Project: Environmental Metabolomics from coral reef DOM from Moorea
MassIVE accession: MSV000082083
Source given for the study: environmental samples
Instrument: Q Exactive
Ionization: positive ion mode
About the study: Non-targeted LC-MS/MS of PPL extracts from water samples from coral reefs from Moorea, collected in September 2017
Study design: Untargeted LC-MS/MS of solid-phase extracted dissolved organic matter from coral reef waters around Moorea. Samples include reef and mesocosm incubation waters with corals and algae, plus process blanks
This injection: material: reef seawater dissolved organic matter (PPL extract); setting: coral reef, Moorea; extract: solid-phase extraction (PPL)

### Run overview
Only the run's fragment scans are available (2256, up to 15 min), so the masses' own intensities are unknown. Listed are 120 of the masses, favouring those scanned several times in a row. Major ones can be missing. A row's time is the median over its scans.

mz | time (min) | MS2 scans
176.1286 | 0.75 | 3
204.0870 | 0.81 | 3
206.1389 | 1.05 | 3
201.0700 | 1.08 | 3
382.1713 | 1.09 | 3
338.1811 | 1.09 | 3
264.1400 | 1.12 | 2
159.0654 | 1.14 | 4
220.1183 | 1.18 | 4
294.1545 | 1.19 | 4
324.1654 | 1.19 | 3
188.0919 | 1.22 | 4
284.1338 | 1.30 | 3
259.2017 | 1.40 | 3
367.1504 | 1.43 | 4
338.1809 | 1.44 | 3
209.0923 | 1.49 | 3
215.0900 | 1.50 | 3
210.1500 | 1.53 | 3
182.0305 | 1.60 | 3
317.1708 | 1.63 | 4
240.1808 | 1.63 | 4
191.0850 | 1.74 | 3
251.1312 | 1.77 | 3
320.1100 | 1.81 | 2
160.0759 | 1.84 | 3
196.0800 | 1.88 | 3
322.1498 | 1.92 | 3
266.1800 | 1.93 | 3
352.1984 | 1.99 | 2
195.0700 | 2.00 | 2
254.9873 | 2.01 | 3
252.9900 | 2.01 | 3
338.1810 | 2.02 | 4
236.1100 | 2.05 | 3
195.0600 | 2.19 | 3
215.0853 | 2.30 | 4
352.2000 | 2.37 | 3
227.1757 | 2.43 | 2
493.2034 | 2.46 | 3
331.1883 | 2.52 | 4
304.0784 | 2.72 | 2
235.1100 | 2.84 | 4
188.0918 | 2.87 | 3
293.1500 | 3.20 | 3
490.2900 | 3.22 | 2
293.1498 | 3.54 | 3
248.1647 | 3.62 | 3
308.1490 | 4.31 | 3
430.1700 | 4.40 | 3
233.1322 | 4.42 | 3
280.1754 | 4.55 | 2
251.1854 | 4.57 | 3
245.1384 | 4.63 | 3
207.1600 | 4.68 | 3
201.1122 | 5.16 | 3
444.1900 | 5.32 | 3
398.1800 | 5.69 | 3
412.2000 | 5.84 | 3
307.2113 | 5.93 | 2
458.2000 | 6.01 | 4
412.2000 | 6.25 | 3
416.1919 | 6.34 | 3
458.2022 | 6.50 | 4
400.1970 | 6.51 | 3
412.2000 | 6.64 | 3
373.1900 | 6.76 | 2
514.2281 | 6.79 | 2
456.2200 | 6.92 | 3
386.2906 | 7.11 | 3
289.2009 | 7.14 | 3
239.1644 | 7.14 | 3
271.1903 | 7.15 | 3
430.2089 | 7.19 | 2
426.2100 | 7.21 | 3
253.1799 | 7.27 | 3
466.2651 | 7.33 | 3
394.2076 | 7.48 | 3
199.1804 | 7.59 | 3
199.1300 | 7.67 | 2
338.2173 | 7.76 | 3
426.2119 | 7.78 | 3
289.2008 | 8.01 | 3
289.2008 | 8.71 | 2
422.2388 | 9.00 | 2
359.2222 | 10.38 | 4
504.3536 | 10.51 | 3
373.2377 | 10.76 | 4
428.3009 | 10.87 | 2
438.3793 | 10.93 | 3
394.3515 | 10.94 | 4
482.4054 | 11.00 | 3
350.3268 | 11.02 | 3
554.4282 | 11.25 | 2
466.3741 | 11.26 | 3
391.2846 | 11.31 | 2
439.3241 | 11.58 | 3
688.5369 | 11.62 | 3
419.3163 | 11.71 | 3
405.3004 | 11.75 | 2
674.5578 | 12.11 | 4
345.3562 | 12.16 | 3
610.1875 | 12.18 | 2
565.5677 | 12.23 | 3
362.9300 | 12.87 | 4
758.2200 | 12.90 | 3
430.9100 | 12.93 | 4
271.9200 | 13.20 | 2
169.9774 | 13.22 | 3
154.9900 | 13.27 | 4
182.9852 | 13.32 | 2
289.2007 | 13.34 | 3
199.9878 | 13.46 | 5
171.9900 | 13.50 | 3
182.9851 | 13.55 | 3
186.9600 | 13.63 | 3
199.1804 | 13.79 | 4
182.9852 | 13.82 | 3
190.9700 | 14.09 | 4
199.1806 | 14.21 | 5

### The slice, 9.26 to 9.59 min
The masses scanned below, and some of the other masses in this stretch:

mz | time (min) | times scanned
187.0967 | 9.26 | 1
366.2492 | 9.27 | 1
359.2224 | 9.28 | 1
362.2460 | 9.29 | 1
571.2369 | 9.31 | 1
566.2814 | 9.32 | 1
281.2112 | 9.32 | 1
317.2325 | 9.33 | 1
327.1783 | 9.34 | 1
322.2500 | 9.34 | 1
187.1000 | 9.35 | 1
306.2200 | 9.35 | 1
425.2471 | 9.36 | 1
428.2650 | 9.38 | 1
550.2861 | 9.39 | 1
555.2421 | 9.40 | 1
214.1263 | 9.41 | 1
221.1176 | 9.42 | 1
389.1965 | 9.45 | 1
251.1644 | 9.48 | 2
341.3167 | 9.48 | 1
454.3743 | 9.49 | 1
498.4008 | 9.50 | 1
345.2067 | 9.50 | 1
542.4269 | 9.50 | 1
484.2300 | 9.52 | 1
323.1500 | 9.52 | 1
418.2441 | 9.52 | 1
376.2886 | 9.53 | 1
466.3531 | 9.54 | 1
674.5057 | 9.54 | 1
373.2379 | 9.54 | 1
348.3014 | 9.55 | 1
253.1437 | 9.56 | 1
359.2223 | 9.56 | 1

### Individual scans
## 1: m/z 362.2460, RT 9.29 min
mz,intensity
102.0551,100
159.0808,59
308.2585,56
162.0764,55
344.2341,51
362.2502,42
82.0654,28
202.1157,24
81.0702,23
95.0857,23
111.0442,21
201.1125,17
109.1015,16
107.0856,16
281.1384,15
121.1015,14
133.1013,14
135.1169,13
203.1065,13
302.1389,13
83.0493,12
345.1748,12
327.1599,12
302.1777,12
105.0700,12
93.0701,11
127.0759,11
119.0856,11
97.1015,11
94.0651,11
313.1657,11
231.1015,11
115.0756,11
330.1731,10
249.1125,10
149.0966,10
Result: Small ions: 162.0764 C6H12NO4+, 149.0966 C10H13O+, 135.1169 C10H15+, 133.1013 C10H13+, 127.0759 C7H11O2+, 121.1015 C9H13+, 119.0856 C9H11+, 115.0756 C6H11O2+, 111.0442 C6H7O2+, 109.1015 C8H13+, 107.0856 C8H11+, 105.0700 C8H9+, 102.0551 C4H8NO2+, 97.1015 C7H13+, 95.0857 C7H11+, 94.0651 C6H8N+, 93.0701 C7H9+, 83.0493 C5H7O+, 82.0654 C5H8N+, 81.0702 C6H9+.

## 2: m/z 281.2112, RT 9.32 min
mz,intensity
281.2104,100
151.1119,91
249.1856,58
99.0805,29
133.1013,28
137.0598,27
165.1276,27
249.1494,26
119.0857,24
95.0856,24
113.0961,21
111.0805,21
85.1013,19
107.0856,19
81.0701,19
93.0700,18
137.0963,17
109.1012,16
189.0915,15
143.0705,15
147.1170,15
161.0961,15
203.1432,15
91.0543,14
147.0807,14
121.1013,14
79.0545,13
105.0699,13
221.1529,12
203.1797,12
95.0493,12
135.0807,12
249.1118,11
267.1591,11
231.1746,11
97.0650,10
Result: Likely formula C17H28O3 ([M+H]+, ion C17H29O3+). Confidence 0.87.
Peak formulas, by exact mass: 79.0545 C6H7+ | 81.0701 C6H9+ | 85.1013 C6H13+ | 91.0543 C7H7+ | 93.0700 C7H9+ | 95.0493 C6H7O+ | 95.0856 C7H11+ | 97.0650 C6H9O+ | 99.0805 C6H11O+ | 105.0699 C8H9+ | 107.0856 C8H11+ | 109.1012 C8H13+ | 111.0805 C7H11O+ | 113.0961 C7H13O+ | 119.0857 C9H11+ | 121.1013 C9H13+ | 133.1013 C10H13+ | 135.0807 C9H11O+ | 137.0598 C8H9O2+ | 137.0963 C9H13O+ | 143.0705 C7H11O3+ | 147.0807 C10H11O+ | 147.1170 C11H15+ | 151.1119 C10H15O+ | 165.1276 C11H17O+ | 203.1432 C14H19O+ | 203.1797 C15H23+ loss of C2H6O3 | 221.1529 C14H21O2+ loss of C3H8O | 231.1746 C16H23O+ | 249.1856 C16H25O2+ loss of CH4O | 281.2104 C17H29O3+ (precursor)

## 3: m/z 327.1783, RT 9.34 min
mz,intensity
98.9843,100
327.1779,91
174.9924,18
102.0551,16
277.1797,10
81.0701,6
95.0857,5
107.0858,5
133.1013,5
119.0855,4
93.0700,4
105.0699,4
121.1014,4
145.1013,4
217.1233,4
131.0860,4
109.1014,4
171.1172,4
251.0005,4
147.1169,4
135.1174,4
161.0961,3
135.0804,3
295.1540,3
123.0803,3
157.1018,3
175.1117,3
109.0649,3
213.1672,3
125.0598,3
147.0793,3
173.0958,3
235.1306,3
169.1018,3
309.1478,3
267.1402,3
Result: [M+Na]+ of C15H28O6; a weak lead is 6-oxo-6-[2-(2-pentoxyethoxy)ethoxy]hexanoic acid, CCCCCOCCOCCOC(=O)CCCCC(=O)O or something close to it. Another ion of the same compound would help confirm this. Confidence 0.51.
Peak formulas, by exact mass: 81.0701 C6H9+ | 93.0700 C7H9+ | 95.0857 C7H11+ | 105.0699 C8H9+ | 107.0858 C8H11+ | 119.0855 C9H11+ | 121.1014 C9H13+ | 131.0860 C10H11+ | 133.1013 C10H13+ | 145.1013 C11H13+ | 217.1233 C14H17O2+ | 327.1779 C15H28NaO6+ (precursor)

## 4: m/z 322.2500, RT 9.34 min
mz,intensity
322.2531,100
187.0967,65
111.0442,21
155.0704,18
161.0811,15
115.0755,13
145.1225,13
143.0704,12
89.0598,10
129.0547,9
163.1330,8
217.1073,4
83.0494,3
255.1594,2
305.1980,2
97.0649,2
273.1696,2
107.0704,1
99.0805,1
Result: Small ions: 145.1225 C8H17O2+, 115.0755 C6H11O2+, 111.0442 C6H7O2+, 89.0598 C4H9O2+. Often a marker: 89.0598 (polyethylene glycol unit); isomers are possible.

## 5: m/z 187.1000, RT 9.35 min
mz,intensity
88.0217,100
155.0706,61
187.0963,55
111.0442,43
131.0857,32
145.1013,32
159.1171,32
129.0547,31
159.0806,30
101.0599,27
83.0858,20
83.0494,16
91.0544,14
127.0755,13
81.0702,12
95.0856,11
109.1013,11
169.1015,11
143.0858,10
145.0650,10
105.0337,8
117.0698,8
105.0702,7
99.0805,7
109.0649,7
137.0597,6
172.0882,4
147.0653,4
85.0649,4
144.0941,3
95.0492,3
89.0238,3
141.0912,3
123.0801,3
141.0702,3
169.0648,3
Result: Small ions: 145.1013 C11H13+, 143.0858 C11H11+, 131.0857 C10H11+, 117.0698 C9H9+, 109.1013 C8H13+, 95.0856 C7H11+, 83.0858 C6H11+, 81.0702 C6H9+.

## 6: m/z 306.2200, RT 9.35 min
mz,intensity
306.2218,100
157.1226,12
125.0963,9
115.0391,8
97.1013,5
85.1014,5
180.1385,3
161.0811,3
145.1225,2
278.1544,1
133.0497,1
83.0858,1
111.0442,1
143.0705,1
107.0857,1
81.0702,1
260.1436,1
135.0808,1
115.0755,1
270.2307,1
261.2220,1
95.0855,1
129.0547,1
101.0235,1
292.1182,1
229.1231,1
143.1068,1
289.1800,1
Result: Small ions: 157.1226 C9H17O2+, 145.1225 C8H17O2+, 135.0808 C9H11O+, 115.0755 C6H11O2+, 107.0857 C8H11+, 97.1013 C7H13+, 95.0855 C7H11+, 85.1014 C6H13+, 83.0858 C6H11+, 81.0702 C6H9+.

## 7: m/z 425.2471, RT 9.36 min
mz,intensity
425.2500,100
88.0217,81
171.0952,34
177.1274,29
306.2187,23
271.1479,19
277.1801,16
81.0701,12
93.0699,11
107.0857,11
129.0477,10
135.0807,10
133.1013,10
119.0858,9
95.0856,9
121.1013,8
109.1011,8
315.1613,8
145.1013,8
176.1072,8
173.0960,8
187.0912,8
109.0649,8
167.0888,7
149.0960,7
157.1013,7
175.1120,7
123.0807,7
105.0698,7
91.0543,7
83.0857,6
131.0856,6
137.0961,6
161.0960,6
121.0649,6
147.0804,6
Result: Tentative formulas, best first: C22H37N2O4S+ 0.69. The first would be C22H36N2O4S as [M+H]+. Under C22H37N2O4S+: fragments: 315.1613 C16H27O4S+, 277.1801 C17H25O3+, 271.1479 C13H23N2O2S+, 177.1274 C12H17O+, 176.1072 C11H14NO+, 175.1120 C12H15O+, 173.0960 C12H13O+, 171.0952 C8H15N2S+, 167.0888 C10H15S+, 161.0960 C11H13O+, 157.1013 C12H13+, 149.0960 C10H13O+, 147.0804 C10H11O+, 145.1013 C11H13+, 137.0961 C9H13O+, 135.0807 C9H11O+, 133.1013 C10H13+, 131.0856 C10H11+, 129.0477 C5H9N2S+, 123.0807 C8H11O+, 121.1013 C9H13+, 121.0649 C8H9O+, 119.0858 C9H11+, 109.1011 C8H13+, 109.0649 C7H9O+, 107.0857 C8H11+, 105.0698 C8H9+, 95.0856 C7H11+, 93.0699 C7H9+, 91.0543 C7H7+, 88.0217 C3H6NS+, 83.0857 C6H11+, 81.0701 C6H9+.

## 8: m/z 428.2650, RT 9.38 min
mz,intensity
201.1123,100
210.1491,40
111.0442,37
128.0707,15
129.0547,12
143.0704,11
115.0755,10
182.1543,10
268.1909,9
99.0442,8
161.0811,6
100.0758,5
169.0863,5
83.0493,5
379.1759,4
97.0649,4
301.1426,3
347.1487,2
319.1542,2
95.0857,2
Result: Tentative composition C22H38NO7+. Confidence 0.84.
Peak formulas, by exact mass: 83.0493 C5H7O+ | 99.0442 C5H7O2+ | 100.0758 C5H10NO+ | 111.0442 C6H7O2+ | 115.0755 C6H11O2+ | 128.0707 C6H10NO2+ | 129.0547 C6H9O3+ | 143.0704 C7H11O3+ | 161.0811 C7H13O4+ | 169.0863 C9H13O3+ | 182.1543 C11H20NO+ | 201.1123 C10H17O4+ | 210.1491 C12H20NO2+ | 268.1909 C15H26NO3+

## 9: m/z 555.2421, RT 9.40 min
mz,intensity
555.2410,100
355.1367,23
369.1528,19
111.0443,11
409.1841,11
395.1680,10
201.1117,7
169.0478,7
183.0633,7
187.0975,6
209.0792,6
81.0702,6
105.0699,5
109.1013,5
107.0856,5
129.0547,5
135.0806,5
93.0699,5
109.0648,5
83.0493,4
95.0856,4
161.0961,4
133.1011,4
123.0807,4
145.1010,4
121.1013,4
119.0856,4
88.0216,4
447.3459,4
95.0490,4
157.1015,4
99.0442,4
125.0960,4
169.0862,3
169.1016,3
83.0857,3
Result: Tentative composition C25H40NaO12+. Confidence 0.56.
Peak formulas, by exact mass: 81.0702 C6H9+ | 83.0493 C5H7O+ | 83.0857 C6H11+ | 93.0699 C7H9+ | 95.0490 C6H7O+ | 95.0856 C7H11+ | 99.0442 C5H7O2+ | 105.0699 C8H9+ | 107.0856 C8H11+ | 109.0648 C7H9O+ | 109.1013 C8H13+ | 111.0443 C6H7O2+ | 119.0856 C9H11+ | 121.1013 C9H13+ | 123.0807 C8H11O+ | 125.0960 C8H13O+ | 129.0547 C6H9O3+ | 133.1011 C10H13+ | 135.0806 C9H11O+ | 145.1010 C11H13+ | 157.1015 C12H13+ | 161.0961 C11H13O+ | 169.0478 C6H10NaO4+ | 169.0862 C9H13O3+ | 169.1016 C13H13+ | 183.0633 C7H12NaO4+ | 187.0975 C9H15O4+ | 201.1117 C10H17O4+ | 209.0792 C9H14NaO4+ | 355.1367 C15H24NaO8+ | 369.1528 C16H26NaO8+ | 395.1680 C18H28NaO8+ | 409.1841 C19H30NaO8+ | 555.2410 C25H40NaO12+ (precursor)

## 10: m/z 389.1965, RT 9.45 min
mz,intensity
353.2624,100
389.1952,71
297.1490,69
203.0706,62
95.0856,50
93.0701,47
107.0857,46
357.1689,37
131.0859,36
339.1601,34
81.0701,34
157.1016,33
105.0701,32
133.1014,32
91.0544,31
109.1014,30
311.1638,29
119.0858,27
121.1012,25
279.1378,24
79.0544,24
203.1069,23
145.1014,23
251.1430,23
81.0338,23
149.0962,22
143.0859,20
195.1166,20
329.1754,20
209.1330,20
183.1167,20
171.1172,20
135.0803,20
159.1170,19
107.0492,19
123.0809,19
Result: Ion formula C22H29O6+; adduct and structure open. A better scan would help confirm this. Confidence 0.95.
Peak formulas, by exact mass: 79.0544 C6H7+ | 81.0338 C5H5O+ | 81.0701 C6H9+ | 91.0544 C7H7+ | 93.0701 C7H9+ | 95.0856 C7H11+ | 105.0701 C8H9+ | 107.0492 C7H7O+ | 107.0857 C8H11+ | 109.1014 C8H13+ | 119.0858 C9H11+ | 121.1012 C9H13+ | 123.0809 C8H11O+ | 131.0859 C10H11+ | 133.1014 C10H13+ | 135.0803 C9H11O+ | 143.0859 C11H11+ | 145.1014 C11H13+ | 149.0962 C10H13O+ | 157.1016 C12H13+ | 159.1170 C12H15+ | 171.1172 C13H15+ | 183.1167 C14H15+ | 195.1166 C15H15+ | 203.0706 C12H11O3+ | 203.1069 C13H15O2+ | 209.1330 C16H17+ | 251.1430 C18H19O+ | 279.1378 C19H19O2+ | 297.1490 C19H21O3+ loss of C3H8O3 | 311.1638 C20H23O3+ loss of C2H6O3 | 329.1754 C20H25O4+ loss of C2H4O2 | 339.1601 C21H23O4+ | 357.1689 C21H25O5+ loss of CH4O | 389.1952 C22H29O6+ (precursor)

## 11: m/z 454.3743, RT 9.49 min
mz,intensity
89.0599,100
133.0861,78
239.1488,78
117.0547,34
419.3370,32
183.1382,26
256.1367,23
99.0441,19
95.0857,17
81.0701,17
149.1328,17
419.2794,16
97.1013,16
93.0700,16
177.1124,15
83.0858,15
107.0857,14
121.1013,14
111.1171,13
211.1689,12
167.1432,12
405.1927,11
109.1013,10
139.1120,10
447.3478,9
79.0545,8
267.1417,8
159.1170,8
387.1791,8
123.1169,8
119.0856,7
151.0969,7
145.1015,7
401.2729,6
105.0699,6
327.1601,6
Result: [M+NH4]+ of C23H48O7; a weak lead is CCCCCCCCCCCOCCOCCOCCOCCOCCOCCO or something close to it. Confidence 0.52.
Peak formulas, by exact mass: 79.0545 C6H7+ | 81.0701 C6H9+ | 83.0858 C6H11+ | 89.0599 C4H9O2+ | 93.0700 C7H9+ | 95.0857 C7H11+ | 97.1013 C7H13+ | 99.0441 C5H7O2+ | 105.0699 C8H9+ | 107.0857 C8H11+ | 109.1013 C8H13+ | 111.1171 C8H15+ | 117.0547 C5H9O3+ | 119.0856 C9H11+ | 121.1013 C9H13+ | 123.1169 C9H15+ | 133.0861 C6H13O3+ | 139.1120 C9H15O+ | 145.1015 C11H13+ | 149.1328 C11H17+ | 151.0969 C6H15O4+ | 159.1170 C12H15+ | 167.1432 C11H19O+ | 177.1124 C8H17O4+ | 183.1382 C11H19O2+ | 211.1689 C13H23O2+ | 239.1488 C10H23O6+ | 419.3370 C23H47O6+ loss of H2O + NH3

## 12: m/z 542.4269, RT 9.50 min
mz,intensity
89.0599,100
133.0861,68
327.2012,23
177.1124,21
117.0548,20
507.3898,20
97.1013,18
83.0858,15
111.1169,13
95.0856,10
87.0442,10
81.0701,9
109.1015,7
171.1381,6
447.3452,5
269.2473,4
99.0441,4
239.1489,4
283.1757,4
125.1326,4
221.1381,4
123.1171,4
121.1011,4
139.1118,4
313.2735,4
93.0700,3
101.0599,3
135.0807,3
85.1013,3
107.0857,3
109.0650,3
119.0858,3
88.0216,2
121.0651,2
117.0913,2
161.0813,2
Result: Likely formula C27H56O9 ([M+NH4]+, ion C27H60NO9+). Confidence 0.97.
Peak formulas, by exact mass: 81.0701 C6H9+ | 83.0858 C6H11+ | 87.0442 C4H7O2+ | 89.0599 C4H9O2+ | 95.0856 C7H11+ | 97.1013 C7H13+ | 99.0441 C5H7O2+ | 109.1015 C8H13+ | 111.1169 C8H15+ | 117.0548 C5H9O3+ | 125.1326 C9H17+ | 133.0861 C6H13O3+ | 171.1381 C10H19O2+ | 177.1124 C8H17O4+ | 239.1489 C10H23O6+ | 269.2473 C17H33O2+ | 283.1757 C12H27O7+ | 327.2012 C14H31O8+ | 507.3898 C27H55O8+ loss of H2O + NH3

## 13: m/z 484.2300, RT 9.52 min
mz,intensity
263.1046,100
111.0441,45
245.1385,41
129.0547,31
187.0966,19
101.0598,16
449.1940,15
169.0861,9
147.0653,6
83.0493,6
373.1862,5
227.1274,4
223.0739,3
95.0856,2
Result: Mass differences fit H2O + NH3 to 449.1940. Small ions: 147.0653 C6H11O4+, 129.0547 C6H9O3+, 111.0441 C6H7O2+, 101.0598 C5H9O2+, 83.0493 C5H7O+. Tentative formulas, best first: C20H39NO10P+ 0.23.

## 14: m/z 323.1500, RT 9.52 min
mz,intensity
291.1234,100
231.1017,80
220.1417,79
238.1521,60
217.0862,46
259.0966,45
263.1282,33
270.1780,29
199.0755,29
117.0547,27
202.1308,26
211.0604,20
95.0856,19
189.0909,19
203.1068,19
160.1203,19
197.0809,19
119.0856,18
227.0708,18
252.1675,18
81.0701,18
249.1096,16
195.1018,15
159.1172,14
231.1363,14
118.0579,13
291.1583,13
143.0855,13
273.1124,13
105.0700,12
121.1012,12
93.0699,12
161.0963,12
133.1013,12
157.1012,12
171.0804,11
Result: Likely formula C17H22O6 ([M+H]+, ion C17H23O6+). A better scan would help confirm this. Confidence 0.73.
Peak formulas, by exact mass: 81.0701 C6H9+ | 93.0699 C7H9+ | 95.0856 C7H11+ | 105.0700 C8H9+ | 117.0547 C5H9O3+ | 119.0856 C9H11+ | 121.1012 C9H13+ | 133.1013 C10H13+ | 143.0855 C11H11+ | 157.1012 C12H13+ | 159.1172 C12H15+ | 161.0963 C11H13O+ | 171.0804 C12H11O+ | 189.0909 C12H13O2+ | 195.1018 C11H15O3+ | 197.0809 C10H13O4+ | 203.1068 C13H15O2+ | 211.0604 C10H11O5+ | 217.0862 C13H13O3+ | 227.0708 C14H11O3+ | 231.1017 C14H15O3+ loss of C3H8O3 | 259.0966 C15H15O4+ | 263.1282 C15H19O4+ loss of C2H4O2 | 273.1124 C16H17O4+ | 291.1234 C16H19O5+ loss of CH4O
Structure candidates for C17H22O6 [M+H]+, most likely first: 25% COC(=O)CCC(C)=CCC1=C(C)C(=O)C(OC)=C(OC)C1=O | 75% something else

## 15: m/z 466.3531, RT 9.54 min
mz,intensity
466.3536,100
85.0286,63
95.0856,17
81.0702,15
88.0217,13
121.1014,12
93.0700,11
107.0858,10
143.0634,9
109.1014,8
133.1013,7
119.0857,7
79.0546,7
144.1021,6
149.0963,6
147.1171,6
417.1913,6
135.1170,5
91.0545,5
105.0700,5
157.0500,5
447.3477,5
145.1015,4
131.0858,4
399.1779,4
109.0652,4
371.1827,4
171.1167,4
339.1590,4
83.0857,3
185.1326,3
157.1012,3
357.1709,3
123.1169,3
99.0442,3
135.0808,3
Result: Level 3: CAR 20:3;O | C27H47NO5 | [M+H]+. Only the carbons, unsaturation and extra oxygens of the chain are known.
Peak formulas, by exact mass: 79.0546 C6H7+ | 81.0702 C6H9+ | 83.0857 C6H11+ | 85.0286 C4H5O2+ | 91.0545 C7H7+ | 93.0700 C7H9+ | 95.0856 C7H11+ | 99.0442 C5H7O2+ | 105.0700 C8H9+ | 107.0858 C8H11+ | 109.0652 C7H9O+ | 109.1014 C8H13+ | 119.0857 C9H11+ | 121.1014 C9H13+ | 123.1169 C9H15+ | 131.0858 C10H11+ | 133.1013 C10H13+ | 135.0808 C9H11O+ | 135.1170 C10H15+ | 144.1021 C7H14NO2+ | 145.1015 C11H13+ | 147.1171 C11H15+ | 149.0963 C10H13O+ | 157.0500 C7H9O4+ | 157.1012 C12H13+ | 171.1167 C13H15+ | 185.1326 C14H17+ | 466.3536 C27H48NO5+ (precursor)

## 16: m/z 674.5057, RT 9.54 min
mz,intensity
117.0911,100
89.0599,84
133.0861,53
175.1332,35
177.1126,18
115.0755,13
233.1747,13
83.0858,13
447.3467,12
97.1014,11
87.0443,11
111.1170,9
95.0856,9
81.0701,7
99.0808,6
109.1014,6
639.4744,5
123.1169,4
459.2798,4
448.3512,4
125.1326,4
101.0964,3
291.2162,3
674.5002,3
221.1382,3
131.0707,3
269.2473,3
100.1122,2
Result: Likely PPG (11), CC(O)COC(C)COC(C)COC(C)COC(C)COC(C)COC(C)COC(C)COC(C)COC(C)COC(C)CO or a close isomer (C33H68O12, [M+NH4]+). Confidence 0.74. Likely class: Organooxygen compounds.
Peak formulas, by exact mass: 81.0701 C6H9+ | 83.0858 C6H11+ | 87.0443 C4H7O2+ | 89.0599 C4H9O2+ | 95.0856 C7H11+ | 97.1014 C7H13+ | 99.0808 C6H11O+ | 109.1014 C8H13+ | 111.1170 C8H15+ | 115.0755 C6H11O2+ | 117.0911 C6H13O2+ | 123.1169 C9H15+ | 133.0861 C6H13O3+ | 175.1332 C9H19O3+ | 177.1126 C8H17O4+ | 233.1747 C12H25O4+ | 459.2798 C20H43O11+ | 674.5002 C33H72NO12+ (precursor)
Structure candidates for C33H68O12 [M+NH4]+, most likely first: 49% PPG (11), CC(O)COC(C)COC(C)COC(C)COC(C)COC(C)COC(C)COC(C)COC(C)COC(C)COC(C)CO | 51% something else

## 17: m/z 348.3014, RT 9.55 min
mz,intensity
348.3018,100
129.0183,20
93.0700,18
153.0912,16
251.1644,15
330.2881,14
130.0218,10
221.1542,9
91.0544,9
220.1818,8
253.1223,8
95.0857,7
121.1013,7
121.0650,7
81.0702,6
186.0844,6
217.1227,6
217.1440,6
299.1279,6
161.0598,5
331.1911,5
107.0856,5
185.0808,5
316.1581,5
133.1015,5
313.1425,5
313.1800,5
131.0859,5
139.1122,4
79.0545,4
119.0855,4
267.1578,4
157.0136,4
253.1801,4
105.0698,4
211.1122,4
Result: Tentative composition C21H38N3O+.

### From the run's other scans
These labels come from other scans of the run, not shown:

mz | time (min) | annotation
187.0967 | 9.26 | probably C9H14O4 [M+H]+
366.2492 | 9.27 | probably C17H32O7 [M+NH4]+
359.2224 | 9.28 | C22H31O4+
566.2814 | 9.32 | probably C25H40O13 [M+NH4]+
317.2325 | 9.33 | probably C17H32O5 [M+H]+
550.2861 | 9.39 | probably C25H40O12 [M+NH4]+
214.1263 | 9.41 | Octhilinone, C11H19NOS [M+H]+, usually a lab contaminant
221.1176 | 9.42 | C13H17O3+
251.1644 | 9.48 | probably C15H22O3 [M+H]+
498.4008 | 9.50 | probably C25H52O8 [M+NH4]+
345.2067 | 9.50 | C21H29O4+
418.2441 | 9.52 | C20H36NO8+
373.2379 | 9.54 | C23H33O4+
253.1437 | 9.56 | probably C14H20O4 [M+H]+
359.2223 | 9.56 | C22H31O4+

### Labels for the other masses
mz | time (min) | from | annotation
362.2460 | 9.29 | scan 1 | unassigned
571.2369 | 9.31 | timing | probably [M+Na]+ of the molecule that gives 566.2814 (C25H40O13)
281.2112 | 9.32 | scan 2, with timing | probably [M+H-2H2O]+ of the molecule that gives 317.2325 (C17H32O5)
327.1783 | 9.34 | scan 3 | tentatively 6-oxo-6-[2-(2-pentoxyethoxy)ethoxy]hexanoic acid or an isomer, C15H28O6 [M+Na]+, usually a lab contaminant
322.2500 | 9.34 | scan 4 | unassigned
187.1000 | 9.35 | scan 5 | unassigned
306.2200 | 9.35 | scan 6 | unassigned
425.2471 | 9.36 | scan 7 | unassigned
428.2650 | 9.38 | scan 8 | tentatively C22H38NO7+
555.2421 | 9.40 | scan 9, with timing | probably [M+Na]+ of the molecule that gives 550.2861 (C25H40O12)
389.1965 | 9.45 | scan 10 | probably C22H29O6+
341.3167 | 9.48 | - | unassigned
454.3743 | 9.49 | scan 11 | tentatively CCCCCCCCCCCOCCOCCOCCOCCOCCOCCO or an isomer, C23H48O7 [M+NH4]+, usually a lab contaminant
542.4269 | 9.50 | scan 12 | probably C27H56O9 [M+NH4]+
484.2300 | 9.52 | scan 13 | unassigned
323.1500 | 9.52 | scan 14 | probably C17H22O6 [M+H]+
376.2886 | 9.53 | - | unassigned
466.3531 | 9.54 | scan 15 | CAR 20:3;O, C27H47NO5 [M+H]+
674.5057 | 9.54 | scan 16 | likely PPG (11) or an isomer, C33H68O12 [M+NH4]+, usually a lab contaminant
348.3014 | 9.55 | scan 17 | tentatively C21H38N3O+

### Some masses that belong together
- At 9.32 min, 2 masses probably come from one molecule, C25H40O13: 566.2814 [M+NH4]+ and 571.2369 [M+Na]+.
- At 9.33 min, 2 masses probably come from one molecule, C17H32O5: 317.2325 [M+H]+ and 281.2112 [M+H-2H2O]+.
- At 9.39 min, 2 masses probably come from one molecule, C25H40O12: 550.2861 [M+NH4]+ and 555.2421 [M+Na]+.